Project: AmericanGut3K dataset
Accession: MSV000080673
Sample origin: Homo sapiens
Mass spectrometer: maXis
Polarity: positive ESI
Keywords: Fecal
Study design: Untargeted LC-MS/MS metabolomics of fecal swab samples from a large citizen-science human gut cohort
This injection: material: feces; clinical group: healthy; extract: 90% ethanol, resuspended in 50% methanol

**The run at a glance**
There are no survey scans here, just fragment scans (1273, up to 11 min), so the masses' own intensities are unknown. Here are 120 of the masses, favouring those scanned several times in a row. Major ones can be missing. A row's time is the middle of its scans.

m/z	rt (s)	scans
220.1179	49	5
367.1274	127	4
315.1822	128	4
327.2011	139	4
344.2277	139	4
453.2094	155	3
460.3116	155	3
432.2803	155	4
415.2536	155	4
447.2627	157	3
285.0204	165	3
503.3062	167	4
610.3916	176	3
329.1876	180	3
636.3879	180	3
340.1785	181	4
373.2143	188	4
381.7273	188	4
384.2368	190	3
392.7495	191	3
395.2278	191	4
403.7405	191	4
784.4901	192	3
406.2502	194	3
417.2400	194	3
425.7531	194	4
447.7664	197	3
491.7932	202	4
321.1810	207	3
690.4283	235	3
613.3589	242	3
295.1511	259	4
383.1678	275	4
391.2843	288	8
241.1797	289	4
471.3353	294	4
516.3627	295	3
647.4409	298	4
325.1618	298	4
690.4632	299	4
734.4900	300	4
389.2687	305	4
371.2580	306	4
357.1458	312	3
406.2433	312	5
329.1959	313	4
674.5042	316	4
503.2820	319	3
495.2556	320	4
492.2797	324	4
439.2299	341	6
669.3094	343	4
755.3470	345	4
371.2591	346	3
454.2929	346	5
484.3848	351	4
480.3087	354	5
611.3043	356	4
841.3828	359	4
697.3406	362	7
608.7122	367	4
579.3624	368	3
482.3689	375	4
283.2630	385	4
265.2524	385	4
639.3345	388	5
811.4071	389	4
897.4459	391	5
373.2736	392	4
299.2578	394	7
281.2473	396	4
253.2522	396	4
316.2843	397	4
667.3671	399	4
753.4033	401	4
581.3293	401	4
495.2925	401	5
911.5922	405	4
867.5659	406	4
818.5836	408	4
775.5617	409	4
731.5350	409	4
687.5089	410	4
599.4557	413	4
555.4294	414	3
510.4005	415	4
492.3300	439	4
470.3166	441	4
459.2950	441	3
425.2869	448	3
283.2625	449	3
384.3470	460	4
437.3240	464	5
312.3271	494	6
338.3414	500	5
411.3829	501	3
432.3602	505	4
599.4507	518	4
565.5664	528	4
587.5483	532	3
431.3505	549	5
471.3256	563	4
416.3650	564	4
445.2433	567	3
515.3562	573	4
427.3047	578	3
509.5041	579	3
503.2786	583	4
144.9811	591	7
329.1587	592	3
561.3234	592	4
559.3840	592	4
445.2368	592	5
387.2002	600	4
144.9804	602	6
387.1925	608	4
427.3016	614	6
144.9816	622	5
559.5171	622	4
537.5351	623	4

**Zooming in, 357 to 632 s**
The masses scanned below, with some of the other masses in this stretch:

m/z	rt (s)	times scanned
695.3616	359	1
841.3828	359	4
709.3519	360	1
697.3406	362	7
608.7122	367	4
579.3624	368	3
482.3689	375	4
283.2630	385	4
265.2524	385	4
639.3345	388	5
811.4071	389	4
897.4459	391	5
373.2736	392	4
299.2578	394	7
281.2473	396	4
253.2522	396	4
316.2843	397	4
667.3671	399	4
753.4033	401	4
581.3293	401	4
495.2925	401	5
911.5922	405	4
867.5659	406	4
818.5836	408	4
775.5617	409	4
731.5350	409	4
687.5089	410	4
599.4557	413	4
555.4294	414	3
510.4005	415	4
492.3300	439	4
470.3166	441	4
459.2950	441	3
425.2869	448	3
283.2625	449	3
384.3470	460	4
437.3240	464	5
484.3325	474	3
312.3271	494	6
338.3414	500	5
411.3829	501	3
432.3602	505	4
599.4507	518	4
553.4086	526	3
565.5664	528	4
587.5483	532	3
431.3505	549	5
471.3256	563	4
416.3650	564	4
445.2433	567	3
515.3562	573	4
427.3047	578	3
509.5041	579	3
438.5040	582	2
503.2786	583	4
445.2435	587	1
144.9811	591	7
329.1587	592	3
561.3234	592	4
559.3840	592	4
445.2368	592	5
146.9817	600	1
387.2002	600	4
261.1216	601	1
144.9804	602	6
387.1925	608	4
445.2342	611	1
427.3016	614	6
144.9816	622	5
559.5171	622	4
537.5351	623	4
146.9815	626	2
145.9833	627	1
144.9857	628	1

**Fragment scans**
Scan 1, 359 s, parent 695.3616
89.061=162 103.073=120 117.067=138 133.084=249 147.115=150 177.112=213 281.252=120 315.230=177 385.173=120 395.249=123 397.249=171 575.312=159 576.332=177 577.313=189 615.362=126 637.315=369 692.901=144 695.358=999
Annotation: Tentative composition C36H55O13+. This scan alone may not settle the call.

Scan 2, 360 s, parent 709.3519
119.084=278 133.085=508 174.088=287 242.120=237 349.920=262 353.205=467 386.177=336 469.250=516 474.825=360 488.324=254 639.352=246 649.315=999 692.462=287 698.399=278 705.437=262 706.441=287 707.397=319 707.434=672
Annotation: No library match. No formula scored well.

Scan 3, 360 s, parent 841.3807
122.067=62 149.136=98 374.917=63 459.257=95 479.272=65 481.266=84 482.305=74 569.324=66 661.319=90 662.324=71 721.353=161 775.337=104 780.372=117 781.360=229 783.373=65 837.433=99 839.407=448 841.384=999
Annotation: Tentative composition C41H54N8NaO10+. This scan alone may not settle the call. Confidence 0.74.
Assigned peaks: m/z 780.372 C40H51N7NaO8+ loss of CH3NO2; m/z 781.360 C39H50N8NaO8+ loss of C2H4O2; m/z 783.373 C39H52N8NaO8+ loss of C2H2O2; m/z 841.384 C41H54N8NaO10+ precursor

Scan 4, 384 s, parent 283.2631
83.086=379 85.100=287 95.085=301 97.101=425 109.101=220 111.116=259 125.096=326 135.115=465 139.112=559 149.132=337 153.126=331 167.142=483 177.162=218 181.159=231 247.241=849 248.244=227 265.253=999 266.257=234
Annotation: The ion is C18H35O2+. Confidence 1.00.
Assigned peaks: m/z 83.086 C6H11+; m/z 95.085 C7H11+ loss of C11H24O2; m/z 97.101 C7H13+ loss of C11H22O2; m/z 109.101 C8H13+ loss of C10H22O2; m/z 111.116 C8H15+ loss of C10H20O2; m/z 125.096 C8H13O+ loss of C10H22O; m/z 139.112 C9H15O+ loss of C9H20O; m/z 149.132 C11H17+; m/z 167.142 C11H19O+ loss of C7H16O; m/z 181.159 C12H21O+ loss of C6H14O; m/z 247.241 C18H31+ loss of 2 H2O; m/z 265.253 C18H33O+ loss of H2O

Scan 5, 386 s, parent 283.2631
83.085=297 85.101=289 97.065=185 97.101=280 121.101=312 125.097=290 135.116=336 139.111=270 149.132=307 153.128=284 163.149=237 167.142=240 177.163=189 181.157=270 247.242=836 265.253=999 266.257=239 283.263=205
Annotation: The ion is C18H35O2+. Confidence 1.00.
Assigned peaks: m/z 83.085 C6H11+; m/z 85.101 C6H13+ loss of C12H22O2; m/z 97.065 C6H9O+ loss of C12H26O; m/z 97.101 C7H13+ loss of C11H22O2; m/z 121.101 C9H13+; m/z 125.097 C8H13O+ loss of C10H22O; m/z 135.116 C10H15+; m/z 139.111 C9H15O+ loss of C9H20O; m/z 149.132 C11H17+; m/z 153.128 C10H17O+ loss of C8H18O; m/z 167.142 C11H19O+ loss of C7H16O; m/z 181.157 C12H21O+ loss of C6H14O; m/z 247.242 C18H31+ loss of 2 H2O; m/z 265.253 C18H33O+ loss of H2O; m/z 283.263 C18H35O2+ precursor

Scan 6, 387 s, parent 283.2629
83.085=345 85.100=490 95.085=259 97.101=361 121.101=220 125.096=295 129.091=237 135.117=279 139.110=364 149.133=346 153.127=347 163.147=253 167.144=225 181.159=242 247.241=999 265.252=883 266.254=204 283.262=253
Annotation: The ion is C18H35O2+. Confidence 1.00.
Assigned peaks: m/z 83.085 C6H11+; m/z 85.100 C6H13+ loss of C12H22O2; m/z 95.085 C7H11+ loss of C11H24O2; m/z 97.101 C7H13+ loss of C11H22O2; m/z 121.101 C9H13+; m/z 125.096 C8H13O+ loss of C10H22O; m/z 129.091 C7H13O2+ loss of C11H22; m/z 135.117 C10H15+; m/z 139.110 C9H15O+ loss of C9H20O; m/z 149.133 C11H17+; m/z 153.127 C10H17O+ loss of C8H18O; m/z 181.159 C12H21O+ loss of C6H14O; m/z 247.241 C18H31+ loss of 2 H2O; m/z 265.252 C18H33O+ loss of H2O; m/z 283.262 C18H35O2+ precursor

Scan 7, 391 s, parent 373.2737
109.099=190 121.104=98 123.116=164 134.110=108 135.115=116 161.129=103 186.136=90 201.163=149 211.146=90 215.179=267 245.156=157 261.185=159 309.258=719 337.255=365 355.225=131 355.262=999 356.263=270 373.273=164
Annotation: The ion is C24H37O3+. Confidence 1.00.
Assigned peaks: m/z 123.116 C9H15+; m/z 134.110 C10H14+•; m/z 201.163 C15H21+ loss of C9H16O3; m/z 211.146 C16H19+ loss of C8H18O3; m/z 215.179 C16H23+ loss of C8H14O3; m/z 261.185 C17H25O2+ loss of C7H12O; m/z 309.258 C23H33+ loss of CH2O2 + H2O; m/z 355.262 C24H35O2+ loss of H2O; m/z 373.273 C24H37O3+ precursor

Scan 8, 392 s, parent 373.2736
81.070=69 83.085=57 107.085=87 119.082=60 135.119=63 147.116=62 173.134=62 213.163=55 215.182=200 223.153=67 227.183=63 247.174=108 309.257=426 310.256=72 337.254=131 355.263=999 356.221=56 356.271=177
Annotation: The ion is C24H37O3+. Confidence 1.00. Likely class: Steroids and steroid derivatives.
Assigned peaks: m/z 81.070 C6H9+; m/z 83.085 C6H11+; m/z 107.085 C8H11+; m/z 147.116 C11H15+; m/z 213.163 C16H21+ loss of C8H16O3; m/z 309.257 C23H33+ loss of CH2O2 + H2O; m/z 337.254 C24H33O+ loss of 2 H2O; m/z 355.263 C24H35O2+ loss of H2O; m/z 356.271 C24H36O2+•

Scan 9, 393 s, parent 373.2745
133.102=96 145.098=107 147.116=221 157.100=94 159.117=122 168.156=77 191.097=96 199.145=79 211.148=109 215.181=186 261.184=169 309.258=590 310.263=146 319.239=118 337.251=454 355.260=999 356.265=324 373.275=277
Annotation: The ion is C24H37O3+. Confidence 1.00. Likely class: Steroids and steroid derivatives.
Assigned peaks: m/z 133.102 C10H13+; m/z 147.116 C11H15+; m/z 159.117 C12H15+; m/z 211.148 C16H19+ loss of C8H18O3; m/z 261.184 C17H25O2+ loss of C7H12O; m/z 309.258 C23H33+ loss of CH2O2 + H2O; m/z 319.239 C24H31+ loss of 3 H2O; m/z 337.251 C24H33O+ loss of 2 H2O; m/z 355.260 C24H35O2+ loss of H2O; m/z 373.275 C24H37O3+ precursor

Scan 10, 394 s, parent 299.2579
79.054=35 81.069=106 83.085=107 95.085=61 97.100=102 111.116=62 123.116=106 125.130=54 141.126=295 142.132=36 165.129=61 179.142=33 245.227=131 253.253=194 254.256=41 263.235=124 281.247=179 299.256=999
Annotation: The ion is C18H35O3+. Confidence 1.00.
Assigned peaks: m/z 79.054 C6H7+; m/z 81.069 C6H9+; m/z 83.085 C6H11+; m/z 95.085 C7H11+; m/z 97.100 C7H13+; m/z 111.116 C8H15+ loss of C10H20O3; m/z 123.116 C9H15+ loss of C9H20O3; m/z 141.126 C9H17O+ loss of C9H18O2; m/z 245.227 C18H29+ loss of 3 H2O; m/z 253.253 C17H33O+ loss of CH2O2; m/z 263.235 C18H31O+ loss of 2 H2O; m/z 281.247 C18H33O2+ loss of H2O; m/z 299.256 C18H35O3+ precursor

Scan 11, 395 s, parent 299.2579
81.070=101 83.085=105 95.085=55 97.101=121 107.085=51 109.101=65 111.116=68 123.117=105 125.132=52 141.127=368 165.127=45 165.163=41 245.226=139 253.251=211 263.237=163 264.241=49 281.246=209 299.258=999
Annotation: The ion is C18H35O3+. Confidence 1.00. Likely class: Fatty Acyls.
Assigned peaks: m/z 81.070 C6H9+; m/z 83.085 C6H11+; m/z 95.085 C7H11+; m/z 97.101 C7H13+; m/z 107.085 C8H11+; m/z 109.101 C8H13+ loss of C10H22O3; m/z 111.116 C8H15+ loss of C10H20O3; m/z 123.117 C9H15+ loss of C9H20O3; m/z 125.132 C9H17+ loss of C9H18O3; m/z 141.127 C9H17O+ loss of C9H18O2; m/z 165.163 C12H21+ loss of C6H14O3; m/z 245.226 C18H29+ loss of 3 H2O; m/z 253.251 C17H33O+ loss of CH2O2; m/z 263.237 C18H31O+ loss of 2 H2O; m/z 281.246 C18H33O2+ loss of H2O; m/z 299.258 C18H35O3+ precursor

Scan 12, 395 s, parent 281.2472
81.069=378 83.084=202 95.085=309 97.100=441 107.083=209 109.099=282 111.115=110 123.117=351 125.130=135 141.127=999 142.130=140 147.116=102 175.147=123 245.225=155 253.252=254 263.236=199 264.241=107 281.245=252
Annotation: The ion is C18H33O2+. Confidence 1.00.
Assigned peaks: m/z 81.069 C6H9+; m/z 95.085 C7H11+ loss of C11H22O2; m/z 97.100 C7H13+ loss of C11H20O2; m/z 123.117 C9H15+ loss of C9H18O2; m/z 141.127 C9H17O+ loss of C9H16O; m/z 147.116 C11H15+; m/z 245.225 C18H29+ loss of 2 H2O; m/z 253.252 C17H33O+ loss of CO; m/z 263.236 C18H31O+ loss of H2O; m/z 281.245 C18H33O2+ precursor

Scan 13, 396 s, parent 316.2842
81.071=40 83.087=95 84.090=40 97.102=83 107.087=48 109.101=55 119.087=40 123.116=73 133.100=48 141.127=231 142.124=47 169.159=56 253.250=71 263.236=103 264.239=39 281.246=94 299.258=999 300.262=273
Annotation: C18H38NO3+; most likely C18H34O3 as [M+NH4]+. No structure assigned. Confidence 0.95. Likely class: Fatty Acyls.
Structure candidates for C18H34O3 [M+NH4]+, most likely first: 10-Oxooctadecanoic acid, CCCCCCCCC(=O)CCCCCCCCC(=O)O: 0.28; FA 18:1+1O, CCCCCCCCC1OC1CCCCCCCC(=O)O: 0.05; other: 0.67
Assigned peaks: m/z 97.102 C7H13+; m/z 109.101 C8H13+; m/z 123.116 C9H15+; m/z 133.100 C10H13+; m/z 141.127 C9H17O+ loss of C9H21NO2; m/z 169.159 C11H21O+ loss of C7H17NO2; m/z 253.250 C17H33O+ loss of CH5NO2; m/z 263.236 C18H31O+ loss of 2 H2O + NH3; m/z 281.246 C18H33O2+ loss of H2O + NH3; m/z 299.258 C18H35O3+ loss of NH3

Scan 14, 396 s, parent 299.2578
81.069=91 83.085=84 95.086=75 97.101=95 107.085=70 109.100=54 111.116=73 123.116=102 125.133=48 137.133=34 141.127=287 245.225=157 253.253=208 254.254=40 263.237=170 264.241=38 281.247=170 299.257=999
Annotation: Appears at about the same time as scan 13, and the two masses fit one molecule, C18H34O3, as [M+NH4]+ there and [M+H]+ here. The ion is then C18H35O3+.
Assigned peaks: m/z 81.069 C6H9+; m/z 83.085 C6H11+; m/z 95.086 C7H11+; m/z 97.101 C7H13+; m/z 107.085 C8H11+; m/z 109.100 C8H13+ loss of C10H22O3; m/z 111.116 C8H15+ loss of C10H20O3; m/z 123.116 C9H15+ loss of C9H20O3; m/z 125.133 C9H17+ loss of C9H18O3; m/z 137.133 C10H17+ loss of C8H18O3; m/z 141.127 C9H17O+ loss of C9H18O2; m/z 245.225 C18H29+ loss of 3 H2O; m/z 253.253 C17H33O+ loss of CH2O2; m/z 263.237 C18H31O+ loss of 2 H2O; m/z 281.247 C18H33O2+ loss of H2O; m/z 299.257 C18H35O3+ precursor

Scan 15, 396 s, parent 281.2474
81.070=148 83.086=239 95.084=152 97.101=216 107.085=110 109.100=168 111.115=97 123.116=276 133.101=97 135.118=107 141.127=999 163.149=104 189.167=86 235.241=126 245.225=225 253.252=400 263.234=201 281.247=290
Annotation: Elutes with scan 13, and the two masses fit one molecule, C18H34O3, as [M+NH4]+ there and [M+H-H2O]+ here. So this ion is probably C18H33O2+.
Assigned peaks: m/z 81.070 C6H9+; m/z 83.086 C6H11+ loss of C12H22O2; m/z 97.101 C7H13+ loss of C11H20O2; m/z 107.085 C8H11+ loss of C10H22O2; m/z 109.100 C8H13+ loss of C10H20O2; m/z 123.116 C9H15+ loss of C9H18O2; m/z 133.101 C10H13+; m/z 141.127 C9H17O+ loss of C9H16O; m/z 163.149 C12H19+ loss of C6H14O2; m/z 235.241 C17H31+ loss of CH2O2; m/z 245.225 C18H29+ loss of 2 H2O; m/z 253.252 C17H33O+ loss of CO; m/z 281.247 C18H33O2+ precursor

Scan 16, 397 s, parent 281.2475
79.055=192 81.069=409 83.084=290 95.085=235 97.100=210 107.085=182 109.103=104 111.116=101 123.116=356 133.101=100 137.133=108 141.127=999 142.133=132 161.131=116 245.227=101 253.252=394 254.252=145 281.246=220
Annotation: Comes out with scan 13, and the two masses fit one molecule, C18H34O3, as [M+NH4]+ there and [M+H-H2O]+ here. That would make the ion C18H33O2+.
Assigned peaks: m/z 79.055 C6H7+; m/z 81.069 C6H9+; m/z 95.085 C7H11+ loss of C11H22O2; m/z 97.100 C7H13+ loss of C11H20O2; m/z 107.085 C8H11+ loss of C10H22O2; m/z 111.116 C8H15+ loss of C10H18O2; m/z 123.116 C9H15+ loss of C9H18O2; m/z 133.101 C10H13+; m/z 137.133 C10H17+ loss of C8H16O2; m/z 141.127 C9H17O+ loss of C9H16O; m/z 245.227 C18H29+ loss of 2 H2O; m/z 253.252 C17H33O+ loss of CO; m/z 281.246 C18H33O2+ precursor

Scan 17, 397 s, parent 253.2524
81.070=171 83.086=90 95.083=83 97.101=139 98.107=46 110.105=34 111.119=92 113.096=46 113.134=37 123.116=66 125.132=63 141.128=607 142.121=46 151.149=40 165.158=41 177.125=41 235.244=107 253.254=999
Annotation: The ion is C17H33O+. Confidence 1.00.
Assigned peaks: m/z 81.070 C6H9+ loss of C11H24O; m/z 83.086 C6H11+ loss of C11H22O; m/z 97.101 C7H13+ loss of C10H20O; m/z 113.096 C7H13O+ loss of C10H20; m/z 123.116 C9H15+ loss of C8H18O; m/z 125.132 C9H17+ loss of C8H16O; m/z 141.128 C9H17O+ loss of C8H16; m/z 151.149 C11H19+ loss of C6H14O; m/z 253.254 C17H33O+ precursor

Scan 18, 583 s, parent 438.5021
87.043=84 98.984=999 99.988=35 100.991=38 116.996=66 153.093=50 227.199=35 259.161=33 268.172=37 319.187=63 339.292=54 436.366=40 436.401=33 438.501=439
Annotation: Reads as inorganic or metal-containing ion. Confidence 0.80.

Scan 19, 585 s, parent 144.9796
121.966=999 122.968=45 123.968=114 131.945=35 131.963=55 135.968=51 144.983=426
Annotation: Reads as inorganic or metal-containing ion. Confidence 0.80.

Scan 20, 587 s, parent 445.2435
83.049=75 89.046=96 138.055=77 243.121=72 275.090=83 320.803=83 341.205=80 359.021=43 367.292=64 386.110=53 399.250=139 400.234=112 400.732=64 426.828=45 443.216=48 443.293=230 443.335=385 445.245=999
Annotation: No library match. No formula scored well. Low-mass fragments fit 138.055 C7H8NO2+, 83.049 C5H7O+.

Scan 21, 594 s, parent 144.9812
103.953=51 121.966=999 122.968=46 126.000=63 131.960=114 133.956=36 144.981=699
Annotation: Reads as inorganic or metal-containing ion. Confidence 0.80.

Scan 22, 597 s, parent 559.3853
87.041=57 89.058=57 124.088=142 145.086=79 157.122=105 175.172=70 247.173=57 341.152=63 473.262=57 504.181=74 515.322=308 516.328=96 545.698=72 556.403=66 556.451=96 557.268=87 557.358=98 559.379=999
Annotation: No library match. No formula scored well. Low-mass fragments fit 157.122 C9H17O2+, 145.086 C7H13O3+.

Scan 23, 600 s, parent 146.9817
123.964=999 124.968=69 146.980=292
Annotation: Reads as inorganic or metal-containing ion. This scan alone may not settle the call. Confidence 0.62.

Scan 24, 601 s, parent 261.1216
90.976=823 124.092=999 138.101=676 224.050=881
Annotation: Tentative composition C14H17N2O3+. This scan alone may not settle the call.

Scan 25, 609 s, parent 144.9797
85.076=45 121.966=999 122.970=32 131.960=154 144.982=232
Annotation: Reads as inorganic or metal-containing ion. This scan alone may not settle the call. Confidence 0.53.

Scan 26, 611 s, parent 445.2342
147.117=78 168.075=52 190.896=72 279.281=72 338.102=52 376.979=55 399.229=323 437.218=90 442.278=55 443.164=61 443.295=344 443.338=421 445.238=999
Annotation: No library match. No formula scored well. Precursor loses CH2O2 to 399.229. Low-mass fragments fit 147.117 C11H15+.

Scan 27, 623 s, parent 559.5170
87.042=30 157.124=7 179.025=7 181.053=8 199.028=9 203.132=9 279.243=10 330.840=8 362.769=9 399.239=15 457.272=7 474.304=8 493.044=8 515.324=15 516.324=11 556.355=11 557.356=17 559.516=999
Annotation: The ion is C34H68N2NaO2+. Another ion of the same compound would help confirm this.

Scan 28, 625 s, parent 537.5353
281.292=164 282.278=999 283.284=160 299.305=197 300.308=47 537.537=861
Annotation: C34H69N2O2+; most likely C34H68N2O2 as [M+H]+. No structure assigned. This scan alone may not settle the call. Confidence 0.93.
Structure candidates for C34H68N2O2 [M+H]+, most likely first: N-[2-(hexadecanoylamino)ethyl]hexadecanamide, CCCCCCCCCCCCCCCC(=O)NCCNC(=O)CCCCCCCCCCCCCCC: 0.45; other: 0.55
Assigned peaks: m/z 282.278 C18H36NO+; m/z 299.305 C18H39N2O+; m/z 537.537 C34H69N2O2+ precursor

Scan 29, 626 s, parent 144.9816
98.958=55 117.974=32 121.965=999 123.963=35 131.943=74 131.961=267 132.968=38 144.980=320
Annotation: Reads as inorganic or metal-containing ion. Confidence 0.80.

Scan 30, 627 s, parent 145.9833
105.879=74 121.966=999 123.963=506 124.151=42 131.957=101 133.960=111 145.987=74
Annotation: Reads as inorganic or metal-containing ion. Confidence 0.80.

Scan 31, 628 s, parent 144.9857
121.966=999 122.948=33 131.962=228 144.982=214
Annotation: Reads as inorganic or metal-containing ion. Confidence 0.80.

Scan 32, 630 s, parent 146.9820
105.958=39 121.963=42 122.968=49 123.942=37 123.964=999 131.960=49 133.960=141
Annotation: Reads as inorganic or metal-containing ion. Confidence 0.80.

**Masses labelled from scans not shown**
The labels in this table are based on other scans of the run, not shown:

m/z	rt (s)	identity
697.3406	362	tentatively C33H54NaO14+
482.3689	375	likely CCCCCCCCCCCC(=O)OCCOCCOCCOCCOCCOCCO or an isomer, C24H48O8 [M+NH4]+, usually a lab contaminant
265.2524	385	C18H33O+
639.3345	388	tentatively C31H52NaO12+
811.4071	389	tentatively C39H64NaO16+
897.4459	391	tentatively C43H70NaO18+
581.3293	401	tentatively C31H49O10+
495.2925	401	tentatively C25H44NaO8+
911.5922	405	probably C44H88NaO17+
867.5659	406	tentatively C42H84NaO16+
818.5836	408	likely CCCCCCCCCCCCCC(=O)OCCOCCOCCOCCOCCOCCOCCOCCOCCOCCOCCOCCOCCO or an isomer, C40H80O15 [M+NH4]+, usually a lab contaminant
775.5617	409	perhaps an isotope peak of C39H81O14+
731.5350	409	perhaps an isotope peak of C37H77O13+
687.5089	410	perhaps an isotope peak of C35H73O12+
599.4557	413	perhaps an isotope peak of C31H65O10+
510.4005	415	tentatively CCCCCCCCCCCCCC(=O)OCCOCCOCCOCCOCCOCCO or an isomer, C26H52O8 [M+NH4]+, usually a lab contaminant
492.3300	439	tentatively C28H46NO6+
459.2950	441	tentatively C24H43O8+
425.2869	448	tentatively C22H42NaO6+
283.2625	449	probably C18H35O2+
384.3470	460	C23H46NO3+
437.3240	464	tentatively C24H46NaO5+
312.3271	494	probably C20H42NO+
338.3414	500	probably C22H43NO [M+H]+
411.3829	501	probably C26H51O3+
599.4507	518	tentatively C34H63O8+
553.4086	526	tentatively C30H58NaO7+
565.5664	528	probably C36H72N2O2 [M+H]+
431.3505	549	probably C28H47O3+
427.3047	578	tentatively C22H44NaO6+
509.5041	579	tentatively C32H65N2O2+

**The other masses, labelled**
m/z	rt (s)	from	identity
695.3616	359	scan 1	tentatively C36H55O13+
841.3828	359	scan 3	tentatively C41H54N8NaO10+
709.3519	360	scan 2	no label
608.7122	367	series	probably a PEG-type polymer or detergent, one of a series 44.026 Da apart in neutral mass
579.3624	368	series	probably a PEG-type polymer or detergent, one of a series 44.026 Da apart in neutral mass
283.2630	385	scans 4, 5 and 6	C18H35O2+
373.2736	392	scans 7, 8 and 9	C24H37O3+
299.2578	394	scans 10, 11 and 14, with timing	probably [M+H]+ of the molecule that gives 316.2843 (C18H34O3)
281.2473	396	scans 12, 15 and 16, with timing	probably [M+H-H2O]+ of the molecule that gives 316.2843 (C18H34O3)
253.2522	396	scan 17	C17H33O+
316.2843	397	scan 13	probably C18H34O3 [M+NH4]+
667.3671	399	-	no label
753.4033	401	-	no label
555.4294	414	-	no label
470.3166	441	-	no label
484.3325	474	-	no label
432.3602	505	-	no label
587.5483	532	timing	probably [M+Na]+ of the molecule that gives 565.5664 (C36H72N2O2)
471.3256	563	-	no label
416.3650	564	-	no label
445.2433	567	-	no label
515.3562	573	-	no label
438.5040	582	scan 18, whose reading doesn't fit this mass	no label
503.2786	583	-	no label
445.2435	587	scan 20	no label
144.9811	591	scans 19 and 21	probably an inorganic or metal-containing ion
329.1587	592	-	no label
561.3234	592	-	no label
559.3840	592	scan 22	no label
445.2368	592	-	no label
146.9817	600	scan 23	probably an inorganic or metal-containing ion
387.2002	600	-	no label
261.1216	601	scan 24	tentatively C14H17N2O3+
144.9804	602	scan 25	probably an inorganic or metal-containing ion
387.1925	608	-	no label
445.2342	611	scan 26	no label
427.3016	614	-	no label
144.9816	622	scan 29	probably an inorganic or metal-containing ion
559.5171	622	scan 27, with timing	probably [M+Na]+ of the molecule that gives 537.5351 (C34H68N2O2)
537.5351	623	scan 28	probably C34H68N2O2 [M+H]+
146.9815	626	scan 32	probably an inorganic or metal-containing ion
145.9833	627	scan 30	probably an inorganic or metal-containing ion
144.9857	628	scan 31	probably an inorganic or metal-containing ion

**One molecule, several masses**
- At 397 s, 3 masses probably come from one molecule, C18H34O3: 316.2843 [M+NH4]+, 299.2578 [M+H]+ and 281.2473 [M+H-H2O]+.
- At 528 s, 2 masses probably come from one molecule, C36H72N2O2: 565.5664 [M+H]+ and 587.5483 [M+Na]+.
- At 623 s, 2 masses probably come from one molecule, C34H68N2O2: 537.5351 [M+H]+ and 559.5171 [M+Na]+.